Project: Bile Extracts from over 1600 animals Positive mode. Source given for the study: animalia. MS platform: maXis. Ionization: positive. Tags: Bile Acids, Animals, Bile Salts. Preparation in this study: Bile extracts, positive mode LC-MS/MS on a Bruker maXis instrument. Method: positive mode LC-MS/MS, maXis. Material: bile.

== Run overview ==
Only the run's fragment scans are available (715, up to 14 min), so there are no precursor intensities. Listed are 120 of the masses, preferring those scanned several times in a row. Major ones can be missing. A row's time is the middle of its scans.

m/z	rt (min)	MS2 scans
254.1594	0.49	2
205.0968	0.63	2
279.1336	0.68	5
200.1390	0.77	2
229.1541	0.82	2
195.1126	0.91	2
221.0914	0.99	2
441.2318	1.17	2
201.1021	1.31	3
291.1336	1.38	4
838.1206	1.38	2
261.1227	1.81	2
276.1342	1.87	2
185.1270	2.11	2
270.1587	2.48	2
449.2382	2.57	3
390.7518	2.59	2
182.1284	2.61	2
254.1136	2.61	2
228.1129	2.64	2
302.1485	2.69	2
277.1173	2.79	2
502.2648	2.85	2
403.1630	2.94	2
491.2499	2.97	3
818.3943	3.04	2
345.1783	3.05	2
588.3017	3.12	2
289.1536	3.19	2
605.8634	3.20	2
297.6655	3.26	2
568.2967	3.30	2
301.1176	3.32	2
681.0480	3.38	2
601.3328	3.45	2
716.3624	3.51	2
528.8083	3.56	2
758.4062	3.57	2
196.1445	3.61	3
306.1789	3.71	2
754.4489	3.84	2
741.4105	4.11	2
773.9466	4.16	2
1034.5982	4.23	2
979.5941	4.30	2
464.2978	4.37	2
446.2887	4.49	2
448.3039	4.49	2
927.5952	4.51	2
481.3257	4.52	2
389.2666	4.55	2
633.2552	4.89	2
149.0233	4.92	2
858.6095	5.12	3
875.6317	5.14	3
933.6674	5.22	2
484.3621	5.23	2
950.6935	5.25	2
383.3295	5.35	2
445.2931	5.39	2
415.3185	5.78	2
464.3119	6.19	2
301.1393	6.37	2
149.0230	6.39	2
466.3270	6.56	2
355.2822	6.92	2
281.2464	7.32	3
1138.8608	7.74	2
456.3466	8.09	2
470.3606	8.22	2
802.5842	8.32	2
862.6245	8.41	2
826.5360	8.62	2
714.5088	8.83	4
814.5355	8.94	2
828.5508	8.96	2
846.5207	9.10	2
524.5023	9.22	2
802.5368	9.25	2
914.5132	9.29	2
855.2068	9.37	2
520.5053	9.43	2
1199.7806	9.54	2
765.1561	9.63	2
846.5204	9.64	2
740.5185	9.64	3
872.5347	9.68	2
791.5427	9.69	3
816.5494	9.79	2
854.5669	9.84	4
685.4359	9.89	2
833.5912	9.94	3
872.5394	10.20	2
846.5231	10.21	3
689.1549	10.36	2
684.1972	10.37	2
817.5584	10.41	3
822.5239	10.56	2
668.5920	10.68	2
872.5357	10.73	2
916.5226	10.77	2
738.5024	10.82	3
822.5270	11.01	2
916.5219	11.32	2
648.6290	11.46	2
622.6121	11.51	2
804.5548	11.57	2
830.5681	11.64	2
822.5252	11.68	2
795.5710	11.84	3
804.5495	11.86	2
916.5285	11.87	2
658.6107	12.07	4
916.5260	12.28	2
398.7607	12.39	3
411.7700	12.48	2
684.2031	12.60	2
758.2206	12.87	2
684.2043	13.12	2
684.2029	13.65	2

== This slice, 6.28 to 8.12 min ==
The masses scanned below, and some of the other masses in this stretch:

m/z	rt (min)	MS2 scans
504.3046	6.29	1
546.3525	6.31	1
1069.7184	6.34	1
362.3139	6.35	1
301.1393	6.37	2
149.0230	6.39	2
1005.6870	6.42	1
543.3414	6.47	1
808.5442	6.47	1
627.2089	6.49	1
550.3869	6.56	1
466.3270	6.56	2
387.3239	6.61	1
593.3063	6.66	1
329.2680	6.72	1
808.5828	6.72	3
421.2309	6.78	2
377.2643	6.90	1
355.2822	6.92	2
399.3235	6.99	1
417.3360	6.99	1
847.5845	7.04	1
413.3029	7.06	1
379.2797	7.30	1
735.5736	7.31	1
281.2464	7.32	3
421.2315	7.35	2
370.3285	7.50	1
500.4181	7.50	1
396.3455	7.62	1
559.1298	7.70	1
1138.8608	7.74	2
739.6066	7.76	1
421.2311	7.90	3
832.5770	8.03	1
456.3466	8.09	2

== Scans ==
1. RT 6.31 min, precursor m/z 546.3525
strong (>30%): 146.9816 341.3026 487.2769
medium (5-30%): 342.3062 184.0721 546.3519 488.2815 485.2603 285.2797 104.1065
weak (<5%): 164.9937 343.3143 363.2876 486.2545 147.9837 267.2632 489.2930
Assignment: C26H54NO7P, [M+Na]+: LPC 18:0 or an isomer (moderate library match). Belongs to lysophosphatidylcholine.
Peak formulas, by exact mass:
- 104.1065 C5H14NO+
- 146.9816 C2H5NaO4P+
- 341.3026 C21H41O3+
- 487.2769 C23H45NaO7P+ loss of C3H9N
- 546.3519 C26H54NNaO7P+ precursor

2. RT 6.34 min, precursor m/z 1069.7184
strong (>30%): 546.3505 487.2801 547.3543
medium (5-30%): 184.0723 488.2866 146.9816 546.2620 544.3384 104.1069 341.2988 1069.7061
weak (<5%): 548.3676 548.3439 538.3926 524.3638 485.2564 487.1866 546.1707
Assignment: Comes out with scan 1, and the two masses fit one molecule, C26H54NO7P, as [M+Na]+ there and [2M+Na]+ here. That would make the ion C52H108N2NaO14P2+.

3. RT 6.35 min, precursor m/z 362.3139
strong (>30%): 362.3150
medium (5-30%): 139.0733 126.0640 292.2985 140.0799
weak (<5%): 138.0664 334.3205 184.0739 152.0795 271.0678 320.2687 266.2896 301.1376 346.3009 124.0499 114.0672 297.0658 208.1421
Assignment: Precursor loses CO to 334.3205, C3H6 to 320.2687.

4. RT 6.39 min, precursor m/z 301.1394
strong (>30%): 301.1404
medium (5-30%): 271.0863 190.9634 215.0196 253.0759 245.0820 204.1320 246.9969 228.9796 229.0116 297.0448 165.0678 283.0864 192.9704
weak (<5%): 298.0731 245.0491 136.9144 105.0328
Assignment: Best ion formula, uncertain: C16H22NaO4+. A better scan would help confirm this.

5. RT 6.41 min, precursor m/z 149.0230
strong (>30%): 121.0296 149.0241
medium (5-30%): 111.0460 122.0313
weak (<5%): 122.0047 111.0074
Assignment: Ion formula C8H5O3+; adduct and structure open. (p = 1.00).
Peak formulas, by exact mass:
- 121.0296 C7H5O2+ loss of CO
- 149.0241 C8H5O3+ precursor

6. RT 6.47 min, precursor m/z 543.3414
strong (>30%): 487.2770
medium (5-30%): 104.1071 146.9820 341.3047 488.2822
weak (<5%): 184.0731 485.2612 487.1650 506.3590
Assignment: A weak lead: LPS 18:0, C24H48NO9P, [M+NH4]+. This ion alone may not settle the call. (p = 0.53).
Peak formulas, by exact mass:
- 104.1071 C5H14NO+
- 487.2770 C20H44N2O9P+ loss of C4H8

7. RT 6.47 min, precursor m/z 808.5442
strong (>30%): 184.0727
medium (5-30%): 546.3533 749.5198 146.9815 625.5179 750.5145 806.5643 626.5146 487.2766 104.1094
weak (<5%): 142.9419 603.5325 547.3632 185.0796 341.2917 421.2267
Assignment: Likely formula C45H78NO9P ([M+H]+, ion C45H79NO9P+). (p = 0.76). Likely class: Glycerophospholipids.
Peak formulas, by exact mass:
- 184.0727 C5H15NO4P+
- 546.3533 C28H53NO7P+
- 603.5325 C39H71O4+

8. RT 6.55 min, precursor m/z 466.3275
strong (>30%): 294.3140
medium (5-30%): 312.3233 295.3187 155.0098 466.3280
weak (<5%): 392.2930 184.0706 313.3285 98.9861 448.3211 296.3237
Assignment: Likely formula C23H48NO6P ([M+H]+, ion C23H49NO6P+). (p = 0.98). Likely class: Glycerophospholipids.
Structure candidates for C23H48NO6P [M+H]+, most likely first:
- CCCCCCCCC=CCCCCCCCCNCCOP(=O)(O)OCC(O)CO (in silico), p=9%
- something else, p=91%
Peak formulas, by exact mass:
- 155.0098 C3H8O5P+
- 294.3140 C20H40N+
- 312.3233 C20H42NO+
- 392.2930 C20H43NO4P+ loss of C3H6O2
- 466.3280 C23H49NO6P+ precursor

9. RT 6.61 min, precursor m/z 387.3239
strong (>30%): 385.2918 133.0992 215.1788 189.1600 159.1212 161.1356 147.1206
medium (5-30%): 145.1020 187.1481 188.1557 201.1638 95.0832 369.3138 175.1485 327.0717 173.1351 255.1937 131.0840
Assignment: Ion formula C26H43O2+; adduct and structure open. A better scan would help confirm this. Much of the strong signal is not assigned to this ion.

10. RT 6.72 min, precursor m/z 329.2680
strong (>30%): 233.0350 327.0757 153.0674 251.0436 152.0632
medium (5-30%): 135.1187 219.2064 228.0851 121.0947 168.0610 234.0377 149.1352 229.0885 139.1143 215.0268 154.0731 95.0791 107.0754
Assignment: Best ion formula, uncertain: C19H37O4+. A better scan would help confirm this. Much of the strong signal is not assigned to this ion.

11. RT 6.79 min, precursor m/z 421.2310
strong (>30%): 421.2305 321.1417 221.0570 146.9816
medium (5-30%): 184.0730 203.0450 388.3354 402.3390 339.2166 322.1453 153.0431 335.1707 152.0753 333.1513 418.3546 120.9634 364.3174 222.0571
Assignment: C18H39O7P, [M+Na]+: Tri(butoxyethyl)phosphate or an isomer (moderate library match). CCCCOCCOP(=O)(OCCOCCCC)OCCOCCCC. Compound class: Organic acids and derivatives > Organic phosphoric acids and derivatives.
Peak formulas, by exact mass:
- 146.9816 C2H5NaO4P+
- 321.1417 C12H27NaO6P+
- 421.2305 C18H39NaO7P+ precursor

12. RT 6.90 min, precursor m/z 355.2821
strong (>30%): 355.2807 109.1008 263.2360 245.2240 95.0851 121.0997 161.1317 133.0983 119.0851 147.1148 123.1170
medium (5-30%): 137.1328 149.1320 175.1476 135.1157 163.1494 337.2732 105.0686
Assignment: Likely formula C21H38O4 ([M+H]+, ion C21H39O4+). (p = 0.91).
Peak formulas, by exact mass:
- 95.0851 C7H11+
- 105.0686 C8H9+
- 109.1008 C8H13+
- 119.0851 C9H11+
- 121.0997 C9H13+
- 123.1170 C9H15+
- 135.1157 C10H15+
- 137.1328 C10H17+
- 147.1148 C11H15+
- 149.1320 C11H17+
- 161.1317 C12H17+
- 175.1476 C13H19+
- 245.2240 C18H29+
- 263.2360 C18H31O+ loss of C3H8O3
- 337.2732 C21H37O3+ loss of H2O
- 355.2807 C21H39O4+ precursor

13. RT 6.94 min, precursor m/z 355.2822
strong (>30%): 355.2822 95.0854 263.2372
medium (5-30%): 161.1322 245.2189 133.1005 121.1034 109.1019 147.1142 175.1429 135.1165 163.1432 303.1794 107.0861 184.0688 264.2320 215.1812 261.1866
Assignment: Ion formula C21H39O4+; adduct and structure open.

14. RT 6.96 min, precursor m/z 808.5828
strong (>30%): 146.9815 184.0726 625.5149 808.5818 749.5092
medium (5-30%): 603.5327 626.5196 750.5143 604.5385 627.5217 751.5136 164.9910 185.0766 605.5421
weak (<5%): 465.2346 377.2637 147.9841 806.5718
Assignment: Best ion formula, uncertain: C46H83NO8P+. (p = 0.73). Likely class: Glycerophospholipids. A better scan would help confirm this.
Peak formulas, by exact mass:
- 184.0726 C5H15NO4P+
- 377.2637 C23H37O4+
- 603.5327 C39H71O4+
- 749.5092 C43H74O8P+ loss of C3H9N
- 808.5818 C46H83NO8P+ precursor

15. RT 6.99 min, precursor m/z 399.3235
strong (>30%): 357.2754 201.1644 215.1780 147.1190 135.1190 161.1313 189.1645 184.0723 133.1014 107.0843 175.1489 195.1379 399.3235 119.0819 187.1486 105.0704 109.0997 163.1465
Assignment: Precursor loses C3H6 to 357.2754. By mass alone: 133.1014 C10H13+, 105.0704 C8H9+. Ranked ion formulas (unconfirmed): C22H43N2O4+, score 0.10.

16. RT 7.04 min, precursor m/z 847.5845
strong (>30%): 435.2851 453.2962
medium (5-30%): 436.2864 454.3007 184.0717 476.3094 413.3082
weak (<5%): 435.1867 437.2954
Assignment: Ion formula C54H80NaO6+; adduct and structure open. (p = 0.98)

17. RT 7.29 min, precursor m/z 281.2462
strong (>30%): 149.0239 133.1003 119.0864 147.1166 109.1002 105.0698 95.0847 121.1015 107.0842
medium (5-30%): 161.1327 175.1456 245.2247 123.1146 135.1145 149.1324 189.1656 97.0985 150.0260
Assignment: Likely formula C18H32O2 ([M+H]+, ion C18H33O2+). (p = 0.73). Likely class: Fatty Acyls.
Peak formulas, by exact mass:
- 95.0847 C7H11+
- 105.0698 C8H9+
- 107.0842 C8H11+
- 109.1002 C8H13+
- 119.0864 C9H11+
- 121.1015 C9H13+
- 133.1003 C10H13+
- 147.1166 C11H15+
- 149.1324 C11H17+
- 245.2247 C18H29+ loss of 2 H2O

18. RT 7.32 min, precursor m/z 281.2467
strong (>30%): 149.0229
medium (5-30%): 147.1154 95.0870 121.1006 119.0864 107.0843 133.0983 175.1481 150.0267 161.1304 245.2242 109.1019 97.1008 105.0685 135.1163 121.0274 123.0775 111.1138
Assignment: Ion formula C18H33O2+; adduct and structure open. Much of the strong signal is not assigned to this ion.

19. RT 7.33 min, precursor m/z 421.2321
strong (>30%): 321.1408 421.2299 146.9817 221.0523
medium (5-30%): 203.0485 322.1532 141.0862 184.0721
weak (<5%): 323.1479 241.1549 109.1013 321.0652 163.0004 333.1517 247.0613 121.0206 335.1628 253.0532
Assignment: Likely formula C18H39O7P ([M+Na]+, ion C18H39NaO7P+). (p = 0.97). Likely class: Organic phosphoric acids and derivatives.
Structure candidates for C18H39O7P [M+Na]+, most likely first:
- Tri(butoxyethyl)phosphate, CCCCOCCOP(=O)(OCCOCCCC)OCCOCCCC, p=17%
- something else, p=83%
Peak formulas, by exact mass:
- 146.9817 C2H5NaO4P+
- 321.1408 C12H27NaO6P+
- 421.2299 C18H39NaO7P+ precursor

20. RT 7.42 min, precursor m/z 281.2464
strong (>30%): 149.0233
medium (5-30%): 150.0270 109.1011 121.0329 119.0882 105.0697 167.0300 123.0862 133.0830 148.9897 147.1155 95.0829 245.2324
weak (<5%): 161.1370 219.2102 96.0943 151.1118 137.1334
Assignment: Ion formula C18H33O2+; adduct and structure open. A better scan would help confirm this. Much of the strong signal is not assigned to this ion.

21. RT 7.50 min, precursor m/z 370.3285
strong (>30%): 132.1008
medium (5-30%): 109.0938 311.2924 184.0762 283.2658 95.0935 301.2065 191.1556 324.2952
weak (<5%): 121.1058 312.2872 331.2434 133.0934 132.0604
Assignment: Best ion formula, uncertain: C22H44NO3+. A better scan would help confirm this. (p = 0.81).
Peak formulas, by exact mass:
- 132.1008 C6H14NO2+
- 311.2924 C20H39O2+ loss of C2H5NO
- 312.2872 C19H38NO2+ loss of C3H6O

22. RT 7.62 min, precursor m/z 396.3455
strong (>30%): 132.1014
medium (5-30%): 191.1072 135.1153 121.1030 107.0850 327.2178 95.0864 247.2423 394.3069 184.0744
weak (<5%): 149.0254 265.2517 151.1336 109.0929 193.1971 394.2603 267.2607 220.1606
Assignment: Likely formula C24H45NO3 ([M+H]+, ion C24H46NO3+). (p = 0.90). Likely class: Carboxylic acids and derivatives.
Peak formulas, by exact mass:
- 95.0864 C7H11+
- 107.0850 C8H11+
- 132.1014 C6H14NO2+
- 135.1153 C10H15+
- 191.1072 C12H15O2+
- 247.2423 C18H31+
- 265.2517 C18H33O+

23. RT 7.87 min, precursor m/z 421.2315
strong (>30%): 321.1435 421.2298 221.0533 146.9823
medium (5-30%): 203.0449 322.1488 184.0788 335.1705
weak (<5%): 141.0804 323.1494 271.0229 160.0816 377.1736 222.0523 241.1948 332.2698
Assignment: Likely formula C18H39O7P ([M+Na]+, ion C18H39NaO7P+). (p = 0.98). Likely class: Organic phosphoric acids and derivatives.
Structure candidates for C18H39O7P [M+Na]+, most likely first:
- Tri(butoxyethyl)phosphate, CCCCOCCOP(=O)(OCCOCCCC)OCCOCCCC, p=17%
- something else, p=83%
Peak formulas, by exact mass:
- 221.0533 C6H15NaO5P+
- 321.1435 C12H27NaO6P+
- 421.2298 C18H39NaO7P+ precursor

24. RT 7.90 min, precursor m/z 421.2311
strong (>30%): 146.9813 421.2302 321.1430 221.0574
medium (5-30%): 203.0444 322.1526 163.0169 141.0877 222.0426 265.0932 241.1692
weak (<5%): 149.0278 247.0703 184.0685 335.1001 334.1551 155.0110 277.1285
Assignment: Likely formula C18H39O7P ([M+Na]+, ion C18H39NaO7P+). (p = 0.97). Likely class: Organic phosphoric acids and derivatives.
Structure candidates for C18H39O7P [M+Na]+, most likely first:
- Tri(butoxyethyl)phosphate, CCCCOCCOP(=O)(OCCOCCCC)OCCOCCCC, p=17%
- something else, p=83%
Peak formulas, by exact mass:
- 141.0877 C6H14NaO2+
- 146.9813 C2H5NaO4P+
- 247.0703 C8H17NaO5P+
- 321.1430 C12H27NaO6P+
- 421.2302 C18H39NaO7P+ precursor

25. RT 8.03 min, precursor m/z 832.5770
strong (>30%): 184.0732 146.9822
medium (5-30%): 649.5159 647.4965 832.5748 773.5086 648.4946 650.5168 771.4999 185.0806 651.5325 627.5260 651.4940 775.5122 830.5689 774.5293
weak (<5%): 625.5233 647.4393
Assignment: A weak lead: PC 40:7, C48H82NO8P, [M+H]+. A better scan would help confirm this. (p = 0.63).
Peak formulas, by exact mass:
- 146.9822 C4H4O4P+
- 184.0732 C5H15NO4P+
- 185.0806 C9H13O4+
- 647.4393 C38H64O6P+
- 773.5086 C45H74O8P+ loss of C3H9N

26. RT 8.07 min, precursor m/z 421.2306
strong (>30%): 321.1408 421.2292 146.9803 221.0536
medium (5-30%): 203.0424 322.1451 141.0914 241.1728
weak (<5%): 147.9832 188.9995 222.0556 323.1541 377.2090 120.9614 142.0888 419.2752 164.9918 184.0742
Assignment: Likely formula C18H39O7P ([M+Na]+, ion C18H39NaO7P+). (p = 0.98). Likely class: Organic phosphoric acids and derivatives.
Structure candidates for C18H39O7P [M+Na]+, most likely first:
- Tri(butoxyethyl)phosphate, CCCCOCCOP(=O)(OCCOCCCC)OCCOCCCC, p=17%
- something else, p=83%
Peak formulas, by exact mass:
- 141.0914 C8H13O2+
- 146.9803 C2H5NaO4P+
- 203.0424 C6H13NaO4P+
- 221.0536 C6H15NaO5P+
- 321.1408 C12H27NaO6P+
- 421.2292 C18H39NaO7P+ precursor

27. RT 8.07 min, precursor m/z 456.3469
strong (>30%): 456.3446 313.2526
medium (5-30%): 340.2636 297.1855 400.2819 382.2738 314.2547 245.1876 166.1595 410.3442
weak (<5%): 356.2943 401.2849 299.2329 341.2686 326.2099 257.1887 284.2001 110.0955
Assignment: Best ion formula, uncertain: C29H46NO3+. (p = 0.54).
Peak formulas, by exact mass:
- 110.0955 C7H12N+
- 166.1595 C11H20N+
- 245.1876 C17H25O+
- 257.1887 C18H25O+
- 284.2001 C19H26NO+
- 297.1855 C20H25O2+
- 299.2329 C21H31O+
- 313.2526 C22H33O+
- 326.2099 C21H28NO2+
- 340.2636 C23H34NO+
- 356.2943 C24H38NO+
- 382.2738 C25H36NO2+ loss of C4H10O
- 400.2819 C25H38NO3+ loss of C4H8
- 410.3442 C28H44NO+ loss of CH2O2
- 456.3446 C29H46NO3+ precursor

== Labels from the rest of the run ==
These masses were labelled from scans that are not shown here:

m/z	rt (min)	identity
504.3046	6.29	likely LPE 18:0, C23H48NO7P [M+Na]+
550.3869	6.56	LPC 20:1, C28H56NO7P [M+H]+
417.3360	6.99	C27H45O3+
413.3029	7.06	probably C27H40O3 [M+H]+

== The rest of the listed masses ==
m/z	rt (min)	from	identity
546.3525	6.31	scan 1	tentatively LPC 18:0 or an isomer, C26H54NO7P [M+Na]+
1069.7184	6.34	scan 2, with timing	probably [2M+Na]+ of the molecule that gives 546.3525 (tentatively LPC 18:0 or an isomer)
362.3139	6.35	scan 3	unlabelled
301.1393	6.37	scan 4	tentatively C16H22NaO4+
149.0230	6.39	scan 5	C8H5O3+
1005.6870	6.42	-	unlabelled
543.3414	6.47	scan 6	tentatively LPS 18:0, C24H48NO9P [M+NH4]+
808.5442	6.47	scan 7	probably C45H78NO9P [M+H]+
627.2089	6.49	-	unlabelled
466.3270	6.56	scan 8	probably C23H48NO6P [M+H]+
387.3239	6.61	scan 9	probably C26H43O2+ (the spectrum may be mixed)
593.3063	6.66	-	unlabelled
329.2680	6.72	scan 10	tentatively C19H37O4+ (the spectrum may be mixed)
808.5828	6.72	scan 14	tentatively C46H83NO8P+
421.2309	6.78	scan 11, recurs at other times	tentatively Tri(butoxyethyl)phosphate or an isomer, C18H39O7P [M+Na]+, usually a lab contaminant (perhaps background, or a peak's tail)
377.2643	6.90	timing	probably [M+Na]+ of the molecule that gives 355.2822 (C21H38O4)
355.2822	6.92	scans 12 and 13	probably C21H38O4 [M+H]+
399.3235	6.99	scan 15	unlabelled
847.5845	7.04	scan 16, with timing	probably [2M+Na]+ of the molecule that gives 413.3029 (C27H40O3)
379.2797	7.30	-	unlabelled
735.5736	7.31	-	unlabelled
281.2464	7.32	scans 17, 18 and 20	probably C18H32O2 [M+H]+
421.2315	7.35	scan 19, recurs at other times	probably C18H39O7P [M+Na]+ (perhaps background, or a peak's tail)
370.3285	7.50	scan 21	tentatively C22H44NO3+
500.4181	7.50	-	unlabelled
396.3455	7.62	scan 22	probably C24H45NO3 [M+H]+
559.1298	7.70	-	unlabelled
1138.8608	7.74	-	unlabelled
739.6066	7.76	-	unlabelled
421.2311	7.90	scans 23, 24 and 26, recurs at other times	probably C18H39O7P [M+Na]+ (perhaps background, or a peak's tail)
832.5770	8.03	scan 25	tentatively PC 40:7, C48H82NO8P [M+H]+
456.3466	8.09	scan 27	tentatively C29H46NO3+

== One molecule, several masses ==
- At 6.31 min, 2 masses probably come from one molecule, tentatively LPC 18:0 or an isomer (C26H54NO7P): 546.3525 [M+Na]+ and 1069.7184 [2M+Na]+.
- At 6.92 min, 2 masses probably come from one molecule, C21H38O4: 355.2822 [M+H]+ and 377.2643 [M+Na]+.
- At 7.06 min, 2 masses probably come from one molecule, C27H40O3: 413.3029 [M+H]+ and 847.5845 [2M+Na]+.